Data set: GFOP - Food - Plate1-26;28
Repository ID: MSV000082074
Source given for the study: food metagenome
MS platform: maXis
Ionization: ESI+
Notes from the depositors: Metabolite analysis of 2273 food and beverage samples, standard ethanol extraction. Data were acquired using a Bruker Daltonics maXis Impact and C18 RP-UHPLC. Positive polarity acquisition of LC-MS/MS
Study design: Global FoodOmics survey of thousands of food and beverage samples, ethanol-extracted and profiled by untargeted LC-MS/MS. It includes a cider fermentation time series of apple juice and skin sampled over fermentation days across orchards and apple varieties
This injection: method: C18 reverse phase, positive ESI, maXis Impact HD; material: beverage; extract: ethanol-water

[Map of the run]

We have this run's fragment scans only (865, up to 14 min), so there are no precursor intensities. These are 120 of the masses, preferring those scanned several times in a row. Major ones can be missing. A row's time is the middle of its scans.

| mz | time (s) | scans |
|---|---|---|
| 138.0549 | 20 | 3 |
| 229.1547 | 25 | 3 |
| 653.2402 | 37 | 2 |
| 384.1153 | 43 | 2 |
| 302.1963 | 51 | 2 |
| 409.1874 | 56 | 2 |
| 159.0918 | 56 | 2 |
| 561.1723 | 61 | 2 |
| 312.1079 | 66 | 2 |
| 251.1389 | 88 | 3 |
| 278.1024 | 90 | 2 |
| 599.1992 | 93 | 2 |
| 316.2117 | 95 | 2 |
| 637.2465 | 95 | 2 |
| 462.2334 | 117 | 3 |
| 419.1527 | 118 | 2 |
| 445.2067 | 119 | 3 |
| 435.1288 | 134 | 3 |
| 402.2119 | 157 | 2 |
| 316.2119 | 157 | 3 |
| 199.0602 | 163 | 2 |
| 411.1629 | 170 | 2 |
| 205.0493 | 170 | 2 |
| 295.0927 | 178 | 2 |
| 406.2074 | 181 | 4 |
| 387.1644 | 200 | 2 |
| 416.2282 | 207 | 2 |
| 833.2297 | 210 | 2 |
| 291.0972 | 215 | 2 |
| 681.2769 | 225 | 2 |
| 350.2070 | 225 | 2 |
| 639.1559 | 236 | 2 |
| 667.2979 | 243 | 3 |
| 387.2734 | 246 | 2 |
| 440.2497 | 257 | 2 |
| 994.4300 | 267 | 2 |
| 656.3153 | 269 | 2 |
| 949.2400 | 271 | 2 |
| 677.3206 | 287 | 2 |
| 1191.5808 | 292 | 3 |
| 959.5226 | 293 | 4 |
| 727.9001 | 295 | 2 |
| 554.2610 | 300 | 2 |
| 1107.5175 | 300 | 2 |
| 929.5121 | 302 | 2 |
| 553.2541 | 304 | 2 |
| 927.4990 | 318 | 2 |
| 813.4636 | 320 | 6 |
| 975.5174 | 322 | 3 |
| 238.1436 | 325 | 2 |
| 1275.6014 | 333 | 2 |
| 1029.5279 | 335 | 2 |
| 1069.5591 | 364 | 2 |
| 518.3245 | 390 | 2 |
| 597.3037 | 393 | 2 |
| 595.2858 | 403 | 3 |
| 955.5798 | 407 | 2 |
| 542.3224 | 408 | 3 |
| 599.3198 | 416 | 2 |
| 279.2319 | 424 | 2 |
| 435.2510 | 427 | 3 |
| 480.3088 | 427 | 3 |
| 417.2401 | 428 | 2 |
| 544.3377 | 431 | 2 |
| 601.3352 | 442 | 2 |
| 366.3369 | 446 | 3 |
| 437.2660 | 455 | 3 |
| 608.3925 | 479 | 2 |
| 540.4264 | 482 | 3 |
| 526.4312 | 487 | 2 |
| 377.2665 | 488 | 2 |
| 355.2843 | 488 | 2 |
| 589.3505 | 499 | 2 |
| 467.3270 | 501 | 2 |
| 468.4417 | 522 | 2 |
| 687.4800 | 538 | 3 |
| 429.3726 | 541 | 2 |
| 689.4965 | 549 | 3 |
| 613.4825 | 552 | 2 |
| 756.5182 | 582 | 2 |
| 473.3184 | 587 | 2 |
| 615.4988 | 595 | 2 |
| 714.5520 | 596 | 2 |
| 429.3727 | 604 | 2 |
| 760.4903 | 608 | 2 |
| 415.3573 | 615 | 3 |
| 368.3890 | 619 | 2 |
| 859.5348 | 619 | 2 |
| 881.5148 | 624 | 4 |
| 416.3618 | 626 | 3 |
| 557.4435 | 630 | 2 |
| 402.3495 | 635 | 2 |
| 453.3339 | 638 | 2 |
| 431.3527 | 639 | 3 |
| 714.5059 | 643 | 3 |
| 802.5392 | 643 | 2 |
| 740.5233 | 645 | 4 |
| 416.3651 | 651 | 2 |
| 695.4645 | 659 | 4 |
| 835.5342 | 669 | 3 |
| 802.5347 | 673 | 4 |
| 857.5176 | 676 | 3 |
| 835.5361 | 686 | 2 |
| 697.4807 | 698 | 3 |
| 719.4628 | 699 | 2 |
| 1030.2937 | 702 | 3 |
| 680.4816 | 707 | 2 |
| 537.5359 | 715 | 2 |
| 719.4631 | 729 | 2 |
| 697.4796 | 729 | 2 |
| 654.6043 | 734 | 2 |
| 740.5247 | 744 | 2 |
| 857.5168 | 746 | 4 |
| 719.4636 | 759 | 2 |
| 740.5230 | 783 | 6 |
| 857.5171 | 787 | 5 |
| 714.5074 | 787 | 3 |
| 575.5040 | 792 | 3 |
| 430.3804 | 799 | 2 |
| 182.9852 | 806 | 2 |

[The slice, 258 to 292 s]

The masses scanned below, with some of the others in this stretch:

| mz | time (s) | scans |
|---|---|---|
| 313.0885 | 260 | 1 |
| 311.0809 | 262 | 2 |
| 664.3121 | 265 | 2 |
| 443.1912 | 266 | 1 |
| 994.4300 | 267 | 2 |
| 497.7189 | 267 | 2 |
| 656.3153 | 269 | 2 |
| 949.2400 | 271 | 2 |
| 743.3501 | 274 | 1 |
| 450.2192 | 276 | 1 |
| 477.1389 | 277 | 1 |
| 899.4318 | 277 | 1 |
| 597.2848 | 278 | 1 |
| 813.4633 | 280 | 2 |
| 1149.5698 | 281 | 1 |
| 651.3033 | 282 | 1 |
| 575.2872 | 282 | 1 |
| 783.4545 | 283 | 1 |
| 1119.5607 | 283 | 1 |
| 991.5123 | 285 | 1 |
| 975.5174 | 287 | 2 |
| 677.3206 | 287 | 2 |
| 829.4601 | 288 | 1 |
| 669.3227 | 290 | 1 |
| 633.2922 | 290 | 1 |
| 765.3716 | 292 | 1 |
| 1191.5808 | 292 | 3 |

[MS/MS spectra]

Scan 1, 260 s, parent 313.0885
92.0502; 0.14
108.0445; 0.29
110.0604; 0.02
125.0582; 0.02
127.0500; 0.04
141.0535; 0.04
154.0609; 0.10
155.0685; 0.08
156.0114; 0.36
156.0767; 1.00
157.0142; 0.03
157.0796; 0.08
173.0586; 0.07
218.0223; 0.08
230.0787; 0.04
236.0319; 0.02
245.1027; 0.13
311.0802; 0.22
Tentative composition C12H18NaO8+. This scan alone may not settle the call.
Possible structures for C12H18O8 [M+Na]+ (probability): 2-(3-acetyloxypropanoyloxy)ethyl 3-acetyloxypropanoate, CC(=O)OCCC(=O)OCCOC(=O)CCOC(C)=O 10%; COC(=O)CCC(=O)OCCOC(=O)CCC(=O)OC 8%; other 82%

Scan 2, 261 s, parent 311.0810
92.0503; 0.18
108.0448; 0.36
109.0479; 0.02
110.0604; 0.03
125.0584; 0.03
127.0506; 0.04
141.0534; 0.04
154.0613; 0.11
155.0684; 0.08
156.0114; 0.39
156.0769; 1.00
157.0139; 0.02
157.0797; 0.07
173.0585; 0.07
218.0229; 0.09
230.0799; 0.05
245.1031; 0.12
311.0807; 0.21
Assigned ions: 156.0769 C6H10N3O2+, 156.0114 C6H6NO2S+. Likely Sulfadimethoxine, COc1cc(NS(=O)(=O)c2ccc(N)cc2)nc(OC)n1 (C12H14N4O4S, [M+H]+).
Possible structures for C12H14N4O4S [M+H]+ (probability): Sulfadimethoxine, COc1cc(NS(=O)(=O)c2ccc(N)cc2)nc(OC)n1 79%; sulphamoprine, COc1cc(OC)nc(NS(=O)(=O)c2ccc(N)cc2)n1 9%; Sulfadoxine, COc1ncnc(NS(=O)(=O)c2ccc(N)cc2)c1OC 5%; other 7%

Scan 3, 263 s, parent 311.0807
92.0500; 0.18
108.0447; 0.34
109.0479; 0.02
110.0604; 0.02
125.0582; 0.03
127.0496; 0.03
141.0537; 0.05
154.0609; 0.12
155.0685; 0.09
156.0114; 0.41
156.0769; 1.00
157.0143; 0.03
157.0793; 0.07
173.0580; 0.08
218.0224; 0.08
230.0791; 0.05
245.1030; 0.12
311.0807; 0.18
Likely Sulfadimethoxine, COc1cc(NS(=O)(=O)c2ccc(N)cc2)nc(OC)n1 (C12H14N4O4S, [M+H]+).
Possible structures for C12H14N4O4S [M+H]+ (probability): Sulfadimethoxine, COc1cc(NS(=O)(=O)c2ccc(N)cc2)nc(OC)n1 79%; sulphamoprine, COc1cc(OC)nc(NS(=O)(=O)c2ccc(N)cc2)n1 9%; Sulfadoxine, COc1ncnc(NS(=O)(=O)c2ccc(N)cc2)c1OC 5%; other 7%

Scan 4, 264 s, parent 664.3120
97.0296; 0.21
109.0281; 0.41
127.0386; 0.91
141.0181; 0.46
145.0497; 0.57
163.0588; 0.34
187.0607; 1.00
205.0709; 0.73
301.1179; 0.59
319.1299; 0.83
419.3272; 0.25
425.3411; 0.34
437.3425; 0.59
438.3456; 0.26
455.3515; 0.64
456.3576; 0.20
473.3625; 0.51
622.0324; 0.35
Fragments with one fitting formula: 145.0497 C6H9O4+. No formula scored well. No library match.

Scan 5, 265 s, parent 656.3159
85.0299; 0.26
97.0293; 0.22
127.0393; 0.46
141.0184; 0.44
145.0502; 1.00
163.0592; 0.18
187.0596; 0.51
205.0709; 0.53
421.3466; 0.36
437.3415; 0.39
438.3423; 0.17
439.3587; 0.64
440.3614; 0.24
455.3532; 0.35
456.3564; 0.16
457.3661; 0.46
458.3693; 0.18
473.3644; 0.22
Fragments with one fitting formula: 141.0184 C6H5O4+, 127.0393 C6H7O3+. No formula scored well. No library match.

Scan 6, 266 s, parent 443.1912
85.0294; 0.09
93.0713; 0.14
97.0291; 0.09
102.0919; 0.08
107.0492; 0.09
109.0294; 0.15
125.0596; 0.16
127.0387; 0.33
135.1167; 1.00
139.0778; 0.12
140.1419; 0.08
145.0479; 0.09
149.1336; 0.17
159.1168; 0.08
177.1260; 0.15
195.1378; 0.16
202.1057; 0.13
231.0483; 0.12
Fragments with one fitting formula: 135.1167 C10H15+, 127.0387 C6H7O3+, 125.0596 C7H9O2+, 107.0492 C7H7O+, 97.0291 C5H5O2+. No formula scored well. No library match.

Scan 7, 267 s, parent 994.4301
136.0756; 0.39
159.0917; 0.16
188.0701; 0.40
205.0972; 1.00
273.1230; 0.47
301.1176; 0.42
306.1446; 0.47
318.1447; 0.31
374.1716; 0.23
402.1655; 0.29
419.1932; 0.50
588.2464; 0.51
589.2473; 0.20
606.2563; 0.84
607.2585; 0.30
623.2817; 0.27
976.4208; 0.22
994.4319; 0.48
Losses from the precursor: H2O to 976.4208. Fragments with one fitting formula: 159.0917 C10H11N2+, 136.0756 C8H10NO+. No formula scored well. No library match.

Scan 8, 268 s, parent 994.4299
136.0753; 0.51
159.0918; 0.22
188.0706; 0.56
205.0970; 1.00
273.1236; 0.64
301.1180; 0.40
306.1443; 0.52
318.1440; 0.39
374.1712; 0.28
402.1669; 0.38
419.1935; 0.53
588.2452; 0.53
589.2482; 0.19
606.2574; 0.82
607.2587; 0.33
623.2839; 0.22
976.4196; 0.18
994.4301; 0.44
Losses from the precursor: H2O to 976.4196. Fragments with one fitting formula: 159.0918 C10H11N2+. No formula scored well. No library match.

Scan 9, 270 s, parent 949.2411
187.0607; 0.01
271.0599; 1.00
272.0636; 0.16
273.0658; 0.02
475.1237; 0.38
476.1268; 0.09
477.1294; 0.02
Fragments: 475.1237 C23H23O11+, 271.0599 C15H11O5+. Composition C46H45O22+; not identified further.
Possible structures for C23H22O11 [2M+H]+ (probability): Acetylgenistin, CC(=O)OCC1OC(Oc2cc(O)c3c(=O)c(-c4ccc(O)cc4)coc3c2)C(O)C(O)C1O 7%; Apigenin 7-O-(6''-O-acetylglucoside), CC(=O)OCC1OC(Oc2cc(O)c3c(=O)cc(-c4ccc(O)cc4)oc3c2)C(O)C(O)C1O 4%; other 89%

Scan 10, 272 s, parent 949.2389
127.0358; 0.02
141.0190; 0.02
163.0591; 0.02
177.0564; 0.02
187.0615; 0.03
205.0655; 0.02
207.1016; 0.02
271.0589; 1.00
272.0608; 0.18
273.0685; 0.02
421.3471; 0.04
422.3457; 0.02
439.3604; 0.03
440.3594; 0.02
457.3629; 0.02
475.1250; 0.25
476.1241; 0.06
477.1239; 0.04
Composition C46H45O22+; not identified further.

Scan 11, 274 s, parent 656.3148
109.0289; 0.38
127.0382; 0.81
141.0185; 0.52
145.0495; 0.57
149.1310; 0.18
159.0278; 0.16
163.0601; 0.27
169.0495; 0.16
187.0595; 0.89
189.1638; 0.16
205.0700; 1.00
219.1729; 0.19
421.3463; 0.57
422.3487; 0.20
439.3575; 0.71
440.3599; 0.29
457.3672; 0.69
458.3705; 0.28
Fragments with one fitting formula: 141.0185 C6H5O4+, 109.0289 C6H5O2+. No formula scored well. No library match.

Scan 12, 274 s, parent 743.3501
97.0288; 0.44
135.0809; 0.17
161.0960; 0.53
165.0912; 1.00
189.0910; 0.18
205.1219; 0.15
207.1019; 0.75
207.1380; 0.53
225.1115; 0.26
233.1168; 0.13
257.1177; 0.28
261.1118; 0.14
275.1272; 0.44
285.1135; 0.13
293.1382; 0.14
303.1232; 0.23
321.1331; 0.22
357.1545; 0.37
Formula candidates: C36H55O16+ 0.75. If right, neutral C36H54O16, [M+H]+. If C36H55O16+: assigned product ions: 275.1272 C16H19O4+, 207.1380 C13H19O2+, 207.1019 C12H15O3+, 165.0912 C10H13O2+, 161.0960 C11H13O+, 97.0288 C5H5O2+. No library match.

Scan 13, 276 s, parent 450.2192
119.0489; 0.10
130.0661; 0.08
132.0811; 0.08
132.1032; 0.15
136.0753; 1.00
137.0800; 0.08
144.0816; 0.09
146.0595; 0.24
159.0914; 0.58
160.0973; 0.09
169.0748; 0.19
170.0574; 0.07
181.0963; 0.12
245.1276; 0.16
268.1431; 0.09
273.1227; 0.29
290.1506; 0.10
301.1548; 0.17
Fragments with one fitting formula: 159.0914 C10H11N2+, 132.0811 C9H10N+. No formula scored well. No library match.

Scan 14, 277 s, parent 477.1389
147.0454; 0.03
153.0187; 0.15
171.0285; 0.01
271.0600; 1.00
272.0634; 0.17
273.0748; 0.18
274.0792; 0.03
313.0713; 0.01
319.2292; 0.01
Fragment formulas: 273.0748 C15H13O5+, 271.0600 C15H11O5+. Ion C23H25O11+, likely [M+H]+ of C23H24O11; structure open. Likely class: Flavonoids.

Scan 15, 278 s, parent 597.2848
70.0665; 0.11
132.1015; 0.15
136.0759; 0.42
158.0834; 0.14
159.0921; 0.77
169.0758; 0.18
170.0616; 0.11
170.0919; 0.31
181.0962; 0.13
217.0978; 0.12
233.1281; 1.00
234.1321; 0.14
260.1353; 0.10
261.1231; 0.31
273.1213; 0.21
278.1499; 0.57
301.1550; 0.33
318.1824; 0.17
Fragments with one fitting formula: 170.0919 C7H12N3O2+, 159.0921 C10H11N2+, 136.0759 C8H10NO+. No formula scored well. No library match.

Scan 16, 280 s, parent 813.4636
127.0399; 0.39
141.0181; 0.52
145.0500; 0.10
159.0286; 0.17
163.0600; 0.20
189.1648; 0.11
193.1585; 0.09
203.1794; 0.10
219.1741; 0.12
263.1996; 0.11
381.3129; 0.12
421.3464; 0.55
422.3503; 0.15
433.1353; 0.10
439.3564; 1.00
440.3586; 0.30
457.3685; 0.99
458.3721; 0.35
Peaks explained: 457.3685 C30H49O3+, 439.3564 C30H47O2+, 421.3464 C30H45O+, 141.0181 C6H5O4+. Tentatively Kudzusaponin SA1, CC1(C)CC2C3=CCC4C5(C)CCC(OC6OC(C(=O)O)C(O)C(O)C6OC6OC(CO)C(O)C(O)C6O)C(C)(CO)C5CCC4(C)C3(C)CCC2(C)C(O)C1O or a related isomer (C42H68O15, [M+H]+).
Possible structures for C42H68O15 [M+H]+ (probability): Kudzusaponin SA1, CC1(C)CC2C3=CCC4C5(C)CCC(OC6OC(C(=O)O)C(O)C(O)C6OC6OC(CO)C(O)C(O)C6O)C(C)(CO)C5CCC4(C)C3(C)CCC2(C)C(O)C1O 35%; CC1(CO)CCC2(CO)C(O)CC3(C)C(=CCC4C5(C)CCC(OC6OC(C(=O)O)C(O)C(OC7OC(CO)C(O)C(O)C7O)C6O)C(C)(C)C5CCC43C)C2C1 4%; CC1(CO)CC(O)C2(C)CCC3(C)C(=CCC4C5(C)CCC(OC6OC(C(=O)O)C(O)C(O)C6OC6OC(CO)C(O)C(O)C6O)C(C)(CO)C5CCC43C)C2C1 4%; other 57%

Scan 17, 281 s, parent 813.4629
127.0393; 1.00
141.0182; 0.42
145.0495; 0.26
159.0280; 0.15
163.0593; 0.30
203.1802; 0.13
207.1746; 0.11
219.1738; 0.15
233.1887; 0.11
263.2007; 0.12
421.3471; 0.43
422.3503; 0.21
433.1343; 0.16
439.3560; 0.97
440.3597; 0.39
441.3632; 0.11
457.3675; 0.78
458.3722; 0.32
Assigned product ions: 457.3675 C30H49O3+, 439.3560 C30H47O2+, 421.3471 C30H45O+, 127.0393 C6H7O3+. Tentatively Kudzusaponin SA1, CC1(C)CC2C3=CCC4C5(C)CCC(OC6OC(C(=O)O)C(O)C(O)C6OC6OC(CO)C(O)C(O)C6O)C(C)(CO)C5CCC4(C)C3(C)CCC2(C)C(O)C1O or a related isomer (C42H68O15, [M+H]+).
Possible structures for C42H68O15 [M+H]+ (probability): Kudzusaponin SA1, CC1(C)CC2C3=CCC4C5(C)CCC(OC6OC(C(=O)O)C(O)C(O)C6OC6OC(CO)C(O)C(O)C6O)C(C)(CO)C5CCC4(C)C3(C)CCC2(C)C(O)C1O 35%; CC1(CO)CCC2(CO)C(O)CC3(C)C(=CCC4C5(C)CCC(OC6OC(C(=O)O)C(O)C(OC7OC(CO)C(O)C(O)C7O)C6O)C(C)(C)C5CCC43C)C2C1 4%; CC1(CO)CC(O)C2(C)CCC3(C)C(=CCC4C5(C)CCC(OC6OC(C(=O)O)C(O)C(O)C6OC6OC(CO)C(O)C(O)C6O)C(C)(CO)C5CCC43C)C2C1 4%; other 57%

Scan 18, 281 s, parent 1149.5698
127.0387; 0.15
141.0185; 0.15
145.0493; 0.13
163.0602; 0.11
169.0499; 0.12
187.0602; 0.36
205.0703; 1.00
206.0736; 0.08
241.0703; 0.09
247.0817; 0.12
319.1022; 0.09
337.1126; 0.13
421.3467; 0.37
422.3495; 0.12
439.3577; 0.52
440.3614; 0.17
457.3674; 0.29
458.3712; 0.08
Fragments: 439.3577 C30H47O2+, 421.3467 C30H45O+, 205.0703 C8H13O6+. Tentatively CC(=O)OC1C(OC2OC(C)C(O)C(O)C2O)C(C)(C)CC2C3=CCC4C5(C)CCC(OC6OC(C(=O)O)C(O)C(OC7OC(CO)C(O)C7O)C6OC6OC(CO)C(O)C(O)C6O)C(C)(C)C5CCC4(C)C3(C)CC(O)C21CO or a related isomer (C55H88O25, [M+H]+).

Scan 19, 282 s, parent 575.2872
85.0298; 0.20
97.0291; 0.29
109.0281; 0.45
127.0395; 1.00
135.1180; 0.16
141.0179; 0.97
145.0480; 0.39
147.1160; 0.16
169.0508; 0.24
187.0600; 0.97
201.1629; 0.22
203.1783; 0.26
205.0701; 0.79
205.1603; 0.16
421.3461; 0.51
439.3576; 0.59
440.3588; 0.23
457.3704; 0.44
Fragments with one fitting formula: 169.0508 C9H5N4+, 127.0395 C6H7O3+, 97.0291 C5H5O2+. No formula scored well. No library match.

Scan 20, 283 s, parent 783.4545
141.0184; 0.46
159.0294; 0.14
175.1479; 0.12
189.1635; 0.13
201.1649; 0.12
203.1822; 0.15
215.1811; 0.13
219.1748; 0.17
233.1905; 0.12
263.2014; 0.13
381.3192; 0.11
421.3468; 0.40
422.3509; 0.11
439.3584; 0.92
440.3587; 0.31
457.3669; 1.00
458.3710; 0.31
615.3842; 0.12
Fragment formulas: 457.3669 C30H49O3+, 439.3584 C30H47O2+. Ion C41H67O14+, likely [M+H]+ of C41H66O14; structure open.

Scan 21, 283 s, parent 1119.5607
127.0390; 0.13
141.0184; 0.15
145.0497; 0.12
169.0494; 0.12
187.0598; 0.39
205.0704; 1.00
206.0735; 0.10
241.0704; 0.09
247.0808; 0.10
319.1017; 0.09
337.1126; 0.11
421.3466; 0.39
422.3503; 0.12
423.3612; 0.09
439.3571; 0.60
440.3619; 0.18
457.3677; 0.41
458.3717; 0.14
Fragments: 439.3571 C30H47O2+, 205.0704 C8H13O6+. Ion C54H87O24+, likely [M+H]+ of C54H86O24; structure open.

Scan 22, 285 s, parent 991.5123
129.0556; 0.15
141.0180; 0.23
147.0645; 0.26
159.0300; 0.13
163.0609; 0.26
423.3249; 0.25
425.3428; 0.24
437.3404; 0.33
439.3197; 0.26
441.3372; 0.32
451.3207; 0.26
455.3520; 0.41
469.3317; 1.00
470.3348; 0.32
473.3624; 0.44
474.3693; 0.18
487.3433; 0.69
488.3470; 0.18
Peaks explained: 487.3433 C30H47O5+, 469.3317 C30H45O4+. Ion C48H79O21+, likely [M+H]+ of C48H78O21; structure open.
Possible structures for C48H78O21 [M+H]+ (probability): CC1(C)CCC2(C(=O)OC3OC(CO)C(O)C(O)C3O)CCC3(C)C(=CCC4C5(C)CC(O)C(OC6OC(COC7OC(CO)C(O)C(O)C7O)C(O)C(O)C6O)C(C)(CO)C5C(O)CC43C)C2C1 5%; CC1(C)CCC2(C(=O)OC3OC(CO)C(O)C(O)C3O)CCC3(C)C(=CCC4C5(C)CC(O)C(OC6OC(CO)C(O)C(OC7OC(CO)C(O)C(O)C7O)C6O)C(C)(CO)C5CCC43C)C2C1O 4%; CC1OC(OOC2C(CO)OC(OCC3OC(OC(=O)C45CCC(C)(C)CC4C4=CCC6C7(C)CC(O)C(O)C(C)(CO)C7C(O)CC6(C)C4(C)CC5)C(O)C(O)C3O)C(O)C2O)C(O)C(O)C1O 4%; other 87%

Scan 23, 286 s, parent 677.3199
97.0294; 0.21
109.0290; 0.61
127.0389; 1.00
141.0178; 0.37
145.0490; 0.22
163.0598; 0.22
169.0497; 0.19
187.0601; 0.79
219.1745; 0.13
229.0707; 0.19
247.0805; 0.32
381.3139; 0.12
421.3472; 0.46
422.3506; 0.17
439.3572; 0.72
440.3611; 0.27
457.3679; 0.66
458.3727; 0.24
Fragments with one fitting formula: 169.0497 C8H9O4+, 127.0389 C6H7O3+, 109.0290 C6H5O2+. No formula scored well. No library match.

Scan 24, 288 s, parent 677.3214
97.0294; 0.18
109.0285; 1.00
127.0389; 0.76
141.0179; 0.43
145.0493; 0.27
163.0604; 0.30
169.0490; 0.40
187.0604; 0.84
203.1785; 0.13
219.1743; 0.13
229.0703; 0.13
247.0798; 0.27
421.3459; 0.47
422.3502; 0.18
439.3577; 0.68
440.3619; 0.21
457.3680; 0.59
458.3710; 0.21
Fragments with one fitting formula: 163.0604 C6H11O5+, 127.0389 C6H7O3+, 109.0285 C6H5O2+. No formula scored well. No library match.

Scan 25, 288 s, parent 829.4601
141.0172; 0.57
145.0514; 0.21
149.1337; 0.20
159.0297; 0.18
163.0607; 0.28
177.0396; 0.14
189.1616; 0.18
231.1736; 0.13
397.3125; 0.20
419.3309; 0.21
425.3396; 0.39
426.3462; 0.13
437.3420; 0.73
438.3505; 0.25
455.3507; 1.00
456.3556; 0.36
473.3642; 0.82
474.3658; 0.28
Assigned ions: 473.3642 C30H49O4+, 455.3507 C30H47O3+, 437.3420 C30H45O2+. Ion C42H69O16+, likely [M+H]+ of C42H68O16; structure open.

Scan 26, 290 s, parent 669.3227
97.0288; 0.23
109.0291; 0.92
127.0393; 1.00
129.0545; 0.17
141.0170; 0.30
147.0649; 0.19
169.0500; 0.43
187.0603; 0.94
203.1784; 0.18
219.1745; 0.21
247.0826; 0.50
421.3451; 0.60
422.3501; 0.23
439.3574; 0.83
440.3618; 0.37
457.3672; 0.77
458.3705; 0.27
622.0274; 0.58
Fragments with one fitting formula: 129.0545 C6H9O3+, 127.0393 C6H7O3+, 97.0288 C5H5O2+. No formula scored well. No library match.

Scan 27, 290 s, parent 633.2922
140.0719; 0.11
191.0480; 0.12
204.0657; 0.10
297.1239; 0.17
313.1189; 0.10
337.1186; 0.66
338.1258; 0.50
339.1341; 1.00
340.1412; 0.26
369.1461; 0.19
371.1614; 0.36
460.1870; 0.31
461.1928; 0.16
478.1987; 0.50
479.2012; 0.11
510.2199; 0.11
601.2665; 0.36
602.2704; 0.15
Losses from the precursor: CH4O to 601.2665. [M+H]+ of C34H40N4O8; best candidate, uncertain: C=CC1=C(C)C(Cc2[nH]c(C3c4[nH]c(CC5NC(=O)C(C)=C5CCO)c(C)c4C(=O)C3C(=O)OC)c(CCC(=O)O)c2C)NC1=O. Likely class: Tetrapyrroles and derivatives.
Possible structures for C34H40N4O8 [M+H]+ (probability): C=CC1=C(C)C(Cc2[nH]c(C3c4[nH]c(CC5NC(=O)C(C)=C5CCO)c(C)c4C(=O)C3C(=O)OC)c(CCC(=O)O)c2C)NC1=O 65%; other 35%

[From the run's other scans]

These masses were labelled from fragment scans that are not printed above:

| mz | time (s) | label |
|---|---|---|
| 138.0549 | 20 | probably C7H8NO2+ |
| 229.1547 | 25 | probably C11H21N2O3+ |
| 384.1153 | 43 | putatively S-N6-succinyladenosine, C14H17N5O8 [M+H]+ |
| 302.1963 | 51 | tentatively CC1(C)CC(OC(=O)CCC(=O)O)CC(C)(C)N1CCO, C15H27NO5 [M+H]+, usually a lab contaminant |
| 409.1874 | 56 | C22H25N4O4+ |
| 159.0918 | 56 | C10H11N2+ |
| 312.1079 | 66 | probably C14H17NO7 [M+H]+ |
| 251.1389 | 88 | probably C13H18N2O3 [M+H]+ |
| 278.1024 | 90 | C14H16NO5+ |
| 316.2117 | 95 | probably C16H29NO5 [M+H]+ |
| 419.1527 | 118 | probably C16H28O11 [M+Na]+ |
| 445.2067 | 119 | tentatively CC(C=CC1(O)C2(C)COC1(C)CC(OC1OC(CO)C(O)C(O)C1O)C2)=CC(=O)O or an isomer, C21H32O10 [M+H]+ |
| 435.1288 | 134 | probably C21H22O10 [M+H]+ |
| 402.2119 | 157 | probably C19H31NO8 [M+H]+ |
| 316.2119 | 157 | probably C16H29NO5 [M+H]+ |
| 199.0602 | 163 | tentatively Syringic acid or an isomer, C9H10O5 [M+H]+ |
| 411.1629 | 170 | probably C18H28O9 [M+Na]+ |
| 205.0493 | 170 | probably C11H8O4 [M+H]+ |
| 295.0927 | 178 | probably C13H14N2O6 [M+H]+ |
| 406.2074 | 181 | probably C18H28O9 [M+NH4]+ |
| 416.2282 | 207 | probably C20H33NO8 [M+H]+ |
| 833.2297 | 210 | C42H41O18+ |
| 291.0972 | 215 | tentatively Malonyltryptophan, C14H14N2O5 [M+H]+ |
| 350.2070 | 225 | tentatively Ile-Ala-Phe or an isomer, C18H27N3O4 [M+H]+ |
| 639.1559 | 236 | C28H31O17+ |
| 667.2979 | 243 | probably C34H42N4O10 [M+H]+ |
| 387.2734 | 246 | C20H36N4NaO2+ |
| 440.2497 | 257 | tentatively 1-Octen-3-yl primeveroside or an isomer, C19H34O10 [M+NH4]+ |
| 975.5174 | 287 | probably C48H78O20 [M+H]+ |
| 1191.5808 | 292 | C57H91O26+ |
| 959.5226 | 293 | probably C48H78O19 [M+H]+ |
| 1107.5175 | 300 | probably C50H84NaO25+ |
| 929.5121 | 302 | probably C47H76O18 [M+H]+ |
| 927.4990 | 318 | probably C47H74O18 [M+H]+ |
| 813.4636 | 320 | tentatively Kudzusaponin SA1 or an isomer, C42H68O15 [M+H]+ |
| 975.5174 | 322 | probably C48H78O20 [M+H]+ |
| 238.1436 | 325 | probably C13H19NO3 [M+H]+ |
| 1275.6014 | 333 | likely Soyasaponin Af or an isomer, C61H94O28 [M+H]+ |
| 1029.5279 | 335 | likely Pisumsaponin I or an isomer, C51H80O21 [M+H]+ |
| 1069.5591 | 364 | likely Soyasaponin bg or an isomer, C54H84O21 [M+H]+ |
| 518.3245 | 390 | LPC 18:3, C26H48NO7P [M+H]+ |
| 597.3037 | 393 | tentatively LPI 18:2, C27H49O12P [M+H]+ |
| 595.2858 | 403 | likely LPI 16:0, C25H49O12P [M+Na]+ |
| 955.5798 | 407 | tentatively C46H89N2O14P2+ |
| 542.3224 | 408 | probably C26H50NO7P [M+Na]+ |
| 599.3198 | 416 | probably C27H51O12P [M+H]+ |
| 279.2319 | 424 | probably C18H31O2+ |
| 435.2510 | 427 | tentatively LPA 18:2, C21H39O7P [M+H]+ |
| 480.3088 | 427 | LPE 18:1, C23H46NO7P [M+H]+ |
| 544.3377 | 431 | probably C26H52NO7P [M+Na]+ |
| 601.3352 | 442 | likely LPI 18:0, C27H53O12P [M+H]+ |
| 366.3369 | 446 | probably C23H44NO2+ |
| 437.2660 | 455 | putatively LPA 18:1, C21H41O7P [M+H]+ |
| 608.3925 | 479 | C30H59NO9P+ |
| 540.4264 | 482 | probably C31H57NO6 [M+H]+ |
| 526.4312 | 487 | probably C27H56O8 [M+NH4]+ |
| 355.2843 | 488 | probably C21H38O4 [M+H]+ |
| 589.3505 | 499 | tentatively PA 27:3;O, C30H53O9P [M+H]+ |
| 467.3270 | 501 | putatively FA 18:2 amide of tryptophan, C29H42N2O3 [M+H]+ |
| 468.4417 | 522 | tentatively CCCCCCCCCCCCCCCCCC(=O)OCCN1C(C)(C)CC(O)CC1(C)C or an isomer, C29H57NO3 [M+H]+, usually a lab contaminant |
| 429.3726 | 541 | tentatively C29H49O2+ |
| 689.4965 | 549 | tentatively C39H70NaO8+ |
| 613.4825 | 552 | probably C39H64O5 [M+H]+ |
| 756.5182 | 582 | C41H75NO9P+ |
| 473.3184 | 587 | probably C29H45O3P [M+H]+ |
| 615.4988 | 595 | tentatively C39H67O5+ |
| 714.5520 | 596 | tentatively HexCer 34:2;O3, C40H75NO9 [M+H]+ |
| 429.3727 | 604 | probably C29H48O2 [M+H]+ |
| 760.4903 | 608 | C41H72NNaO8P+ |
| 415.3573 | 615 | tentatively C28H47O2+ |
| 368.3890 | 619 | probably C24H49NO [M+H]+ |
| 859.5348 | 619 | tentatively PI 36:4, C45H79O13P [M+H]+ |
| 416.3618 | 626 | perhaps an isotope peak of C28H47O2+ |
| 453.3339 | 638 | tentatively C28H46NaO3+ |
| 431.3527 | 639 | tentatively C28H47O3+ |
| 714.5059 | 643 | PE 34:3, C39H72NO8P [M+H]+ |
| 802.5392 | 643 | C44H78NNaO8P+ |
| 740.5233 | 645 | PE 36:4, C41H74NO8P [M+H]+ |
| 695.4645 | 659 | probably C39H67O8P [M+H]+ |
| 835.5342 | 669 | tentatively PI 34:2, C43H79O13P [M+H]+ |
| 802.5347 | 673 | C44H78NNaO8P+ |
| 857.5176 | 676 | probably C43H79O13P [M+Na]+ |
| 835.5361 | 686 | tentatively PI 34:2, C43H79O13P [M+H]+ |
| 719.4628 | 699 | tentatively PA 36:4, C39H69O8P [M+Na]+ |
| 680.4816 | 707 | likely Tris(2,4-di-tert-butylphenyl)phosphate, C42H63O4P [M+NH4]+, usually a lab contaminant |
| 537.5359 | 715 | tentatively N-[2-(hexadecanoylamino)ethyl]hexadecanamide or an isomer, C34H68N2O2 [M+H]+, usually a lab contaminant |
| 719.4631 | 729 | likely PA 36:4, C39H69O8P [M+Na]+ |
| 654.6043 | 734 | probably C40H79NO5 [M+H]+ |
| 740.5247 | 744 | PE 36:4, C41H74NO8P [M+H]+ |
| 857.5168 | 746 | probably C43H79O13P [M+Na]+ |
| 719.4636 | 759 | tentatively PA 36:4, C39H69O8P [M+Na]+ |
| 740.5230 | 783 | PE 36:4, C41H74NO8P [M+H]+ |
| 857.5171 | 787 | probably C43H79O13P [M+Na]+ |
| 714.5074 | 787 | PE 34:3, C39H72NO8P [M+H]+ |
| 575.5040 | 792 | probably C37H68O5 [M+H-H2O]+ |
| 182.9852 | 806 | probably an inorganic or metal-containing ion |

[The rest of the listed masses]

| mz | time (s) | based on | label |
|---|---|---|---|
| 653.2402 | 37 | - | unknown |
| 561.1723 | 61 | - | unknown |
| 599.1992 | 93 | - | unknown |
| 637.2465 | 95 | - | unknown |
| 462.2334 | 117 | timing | probably [M+NH4]+ of the molecule that gives 445.2067 (C21H32O10) |
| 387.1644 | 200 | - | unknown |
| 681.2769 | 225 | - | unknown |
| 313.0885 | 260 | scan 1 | tentatively C12H18NaO8+ |
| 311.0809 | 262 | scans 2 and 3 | likely Sulfadimethoxine, C12H14N4O4S [M+H]+, often an added standard |
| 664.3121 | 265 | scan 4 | unknown |
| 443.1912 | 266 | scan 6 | unknown |
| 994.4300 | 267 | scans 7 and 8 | unknown |
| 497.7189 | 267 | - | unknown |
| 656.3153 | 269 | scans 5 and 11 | unknown |
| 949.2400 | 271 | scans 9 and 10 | C46H45O22+ |
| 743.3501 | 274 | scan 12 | unknown |
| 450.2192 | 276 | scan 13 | unknown |
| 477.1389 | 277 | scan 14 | probably C23H24O11 [M+H]+ |
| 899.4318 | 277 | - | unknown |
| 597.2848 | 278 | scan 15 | unknown |
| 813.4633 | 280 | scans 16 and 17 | tentatively Kudzusaponin SA1 or an isomer, C42H68O15 [M+H]+ |
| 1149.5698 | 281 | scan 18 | tentatively CC(=O)OC1C(OC2OC(C)C(O)C(O)C2O)C(C)(C)CC2C3=CCC4C5(C)CCC(OC6OC(C(=O)O)C(O)C(OC7OC(CO)C(O)C7O)C6OC6OC(CO)C(O)C(O)C6O)C(C)(C)C5CCC4(C)C3(C)CC(O)C21CO or an isomer, C55H88O25 [M+H]+ |
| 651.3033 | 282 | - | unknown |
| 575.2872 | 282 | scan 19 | unknown |
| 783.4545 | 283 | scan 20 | probably C41H66O14 [M+H]+ |
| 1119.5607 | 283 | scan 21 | probably C54H86O24 [M+H]+ |
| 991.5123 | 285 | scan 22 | probably C48H78O21 [M+H]+ |
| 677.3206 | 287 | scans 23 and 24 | unknown |
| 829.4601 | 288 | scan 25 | probably C42H68O16 [M+H]+ |
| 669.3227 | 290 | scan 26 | unknown |
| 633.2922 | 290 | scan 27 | tentatively C=CC1=C(C)C(Cc2[nH]c(C3c4[nH]c(CC5NC(=O)C(C)=C5CCO)c(C)c4C(=O)C3C(=O)OC)c(CCC(=O)O)c2C)NC1=O, C34H40N4O8 [M+H]+ |
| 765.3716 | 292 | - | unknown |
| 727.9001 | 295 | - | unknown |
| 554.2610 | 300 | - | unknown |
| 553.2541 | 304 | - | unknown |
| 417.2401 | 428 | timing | probably [M+H-H2O]+ of the molecule that gives 435.2510 (tentatively LPA 18:2) |
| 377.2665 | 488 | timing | probably [M+Na]+ of the molecule that gives 355.2843 (C21H38O4) |
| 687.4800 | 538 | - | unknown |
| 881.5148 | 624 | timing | probably [M+Na]+ of the molecule that gives 859.5348 (tentatively PI 36:4) |
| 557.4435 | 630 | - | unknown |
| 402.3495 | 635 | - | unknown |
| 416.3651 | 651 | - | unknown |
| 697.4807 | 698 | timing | probably [M+H]+ of the molecule that gives 719.4628 (tentatively PA 36:4) |
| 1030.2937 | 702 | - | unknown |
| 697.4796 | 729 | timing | probably [M+H]+ of the molecule that gives 719.4631 (likely PA 36:4) |
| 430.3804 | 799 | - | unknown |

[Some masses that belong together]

- At 119 s, 2 masses probably come from one molecule, tentatively CC(C=CC1(O)C2(C)COC1(C)CC(OC1OC(CO)C(O)C(O)C1O)C2)=CC(=O)O or an isomer (C21H32O10): 445.2067 [M+H]+ and 462.2334 [M+NH4]+.
- At 427 s, 2 masses probably come from one molecule, tentatively LPA 18:2 (C21H39O7P): 435.2510 [M+H]+ and 417.2401 [M+H-H2O]+.
- At 488 s, 2 masses probably come from one molecule, C21H38O4: 355.2843 [M+H]+ and 377.2665 [M+Na]+.
- At 619 s, 2 masses probably come from one molecule, tentatively PI 36:4 (C45H79O13P): 859.5348 [M+H]+ and 881.5148 [M+Na]+.
- At 699 s, 2 masses probably come from one molecule, tentatively PA 36:4 (C39H69O8P): 719.4628 [M+Na]+ and 697.4807 [M+H]+.
- At 729 s, 2 masses probably come from one molecule, likely PA 36:4 (C39H69O8P): 719.4631 [M+Na]+ and 697.4796 [M+H]+.